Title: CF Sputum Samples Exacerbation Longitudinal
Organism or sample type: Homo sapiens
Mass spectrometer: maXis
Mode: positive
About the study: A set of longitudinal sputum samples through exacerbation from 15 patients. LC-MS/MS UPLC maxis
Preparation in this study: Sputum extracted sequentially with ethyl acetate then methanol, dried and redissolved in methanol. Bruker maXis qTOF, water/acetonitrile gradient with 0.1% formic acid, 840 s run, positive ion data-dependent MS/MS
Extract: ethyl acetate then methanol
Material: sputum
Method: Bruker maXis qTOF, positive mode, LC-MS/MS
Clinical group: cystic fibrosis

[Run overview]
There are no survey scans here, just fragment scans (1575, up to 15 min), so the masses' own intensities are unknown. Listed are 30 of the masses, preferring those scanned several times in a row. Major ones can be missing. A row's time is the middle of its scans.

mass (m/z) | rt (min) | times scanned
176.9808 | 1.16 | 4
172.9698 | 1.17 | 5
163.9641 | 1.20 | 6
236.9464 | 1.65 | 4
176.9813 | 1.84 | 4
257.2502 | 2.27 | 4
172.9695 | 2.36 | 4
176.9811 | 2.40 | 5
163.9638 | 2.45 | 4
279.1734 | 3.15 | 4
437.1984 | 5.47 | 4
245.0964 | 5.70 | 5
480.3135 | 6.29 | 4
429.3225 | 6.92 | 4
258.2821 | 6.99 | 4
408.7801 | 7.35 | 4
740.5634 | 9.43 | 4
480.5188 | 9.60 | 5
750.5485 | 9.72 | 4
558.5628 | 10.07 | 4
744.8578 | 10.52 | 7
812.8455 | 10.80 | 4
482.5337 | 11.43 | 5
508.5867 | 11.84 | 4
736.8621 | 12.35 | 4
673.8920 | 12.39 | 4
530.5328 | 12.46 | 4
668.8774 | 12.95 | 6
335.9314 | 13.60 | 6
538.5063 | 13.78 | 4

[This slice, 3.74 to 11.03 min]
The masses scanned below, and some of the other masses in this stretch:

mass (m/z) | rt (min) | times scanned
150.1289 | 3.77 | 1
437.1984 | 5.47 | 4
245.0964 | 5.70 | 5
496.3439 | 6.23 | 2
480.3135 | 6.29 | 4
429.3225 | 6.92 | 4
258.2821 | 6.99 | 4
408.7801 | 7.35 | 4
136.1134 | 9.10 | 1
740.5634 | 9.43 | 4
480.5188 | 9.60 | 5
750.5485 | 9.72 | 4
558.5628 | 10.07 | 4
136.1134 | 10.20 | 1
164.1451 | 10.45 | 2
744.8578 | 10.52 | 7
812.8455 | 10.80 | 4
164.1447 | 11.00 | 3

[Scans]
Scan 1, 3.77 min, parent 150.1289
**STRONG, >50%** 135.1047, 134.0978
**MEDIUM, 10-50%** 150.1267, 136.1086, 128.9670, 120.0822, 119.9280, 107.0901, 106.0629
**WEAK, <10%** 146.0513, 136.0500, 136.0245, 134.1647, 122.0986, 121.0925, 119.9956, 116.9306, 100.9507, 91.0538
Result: The ion is C10H16N+. Confidence 1.00.

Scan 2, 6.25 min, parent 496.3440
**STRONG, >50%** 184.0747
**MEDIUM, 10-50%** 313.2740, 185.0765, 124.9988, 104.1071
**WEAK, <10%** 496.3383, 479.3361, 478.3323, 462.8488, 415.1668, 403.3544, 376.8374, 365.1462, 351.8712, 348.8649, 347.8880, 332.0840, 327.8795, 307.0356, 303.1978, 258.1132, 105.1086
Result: The ion is C24H51NO7P+. Confidence 0.92.

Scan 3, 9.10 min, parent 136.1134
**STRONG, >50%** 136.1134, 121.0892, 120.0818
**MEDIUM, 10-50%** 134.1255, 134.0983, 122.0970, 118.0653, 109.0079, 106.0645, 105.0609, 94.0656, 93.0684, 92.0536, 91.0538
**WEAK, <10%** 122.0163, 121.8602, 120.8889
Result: The ion is C9H14N+. Confidence 1.00. Class: Pyridines and derivatives.

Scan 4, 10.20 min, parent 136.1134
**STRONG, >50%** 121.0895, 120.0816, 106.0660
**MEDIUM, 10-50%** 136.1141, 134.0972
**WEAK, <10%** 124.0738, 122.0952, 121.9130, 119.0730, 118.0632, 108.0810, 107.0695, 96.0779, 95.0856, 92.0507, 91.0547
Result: The ion is C9H14N+. Confidence 1.00.

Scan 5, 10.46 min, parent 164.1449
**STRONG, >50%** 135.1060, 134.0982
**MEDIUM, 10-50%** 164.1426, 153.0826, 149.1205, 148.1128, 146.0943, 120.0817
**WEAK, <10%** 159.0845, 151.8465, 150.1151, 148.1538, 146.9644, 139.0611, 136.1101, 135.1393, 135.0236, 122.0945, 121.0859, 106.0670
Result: C11H18N+; most likely C11H17N as [M+H]+. No structure assigned. Confidence 0.97.

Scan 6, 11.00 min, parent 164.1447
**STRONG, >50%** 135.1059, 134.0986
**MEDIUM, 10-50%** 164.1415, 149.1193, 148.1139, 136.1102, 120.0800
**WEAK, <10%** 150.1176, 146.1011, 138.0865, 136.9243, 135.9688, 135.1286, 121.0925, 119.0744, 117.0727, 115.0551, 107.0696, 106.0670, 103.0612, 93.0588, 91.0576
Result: C11H18N+; most likely C11H17N as [M+H]+. No structure assigned. Confidence 0.97.

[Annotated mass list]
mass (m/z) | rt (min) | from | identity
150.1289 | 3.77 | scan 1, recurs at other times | C10H16N+ (perhaps background, or a peak's tail)
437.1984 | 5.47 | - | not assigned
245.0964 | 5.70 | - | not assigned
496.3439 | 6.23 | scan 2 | C24H51NO7P+
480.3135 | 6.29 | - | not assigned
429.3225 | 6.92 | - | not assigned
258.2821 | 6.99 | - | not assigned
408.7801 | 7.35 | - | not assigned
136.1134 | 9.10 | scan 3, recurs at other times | C9H14N+ (perhaps background, or a peak's tail)
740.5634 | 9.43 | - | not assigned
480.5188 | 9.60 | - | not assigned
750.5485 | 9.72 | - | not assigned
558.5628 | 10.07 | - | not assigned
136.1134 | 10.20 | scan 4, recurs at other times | C9H14N+ (perhaps background, or a peak's tail)
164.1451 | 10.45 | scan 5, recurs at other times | probably C11H17N [M+H]+ (perhaps background, or a peak's tail)
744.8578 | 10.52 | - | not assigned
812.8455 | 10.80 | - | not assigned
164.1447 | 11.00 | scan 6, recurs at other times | probably C11H17N [M+H]+ (perhaps background, or a peak's tail)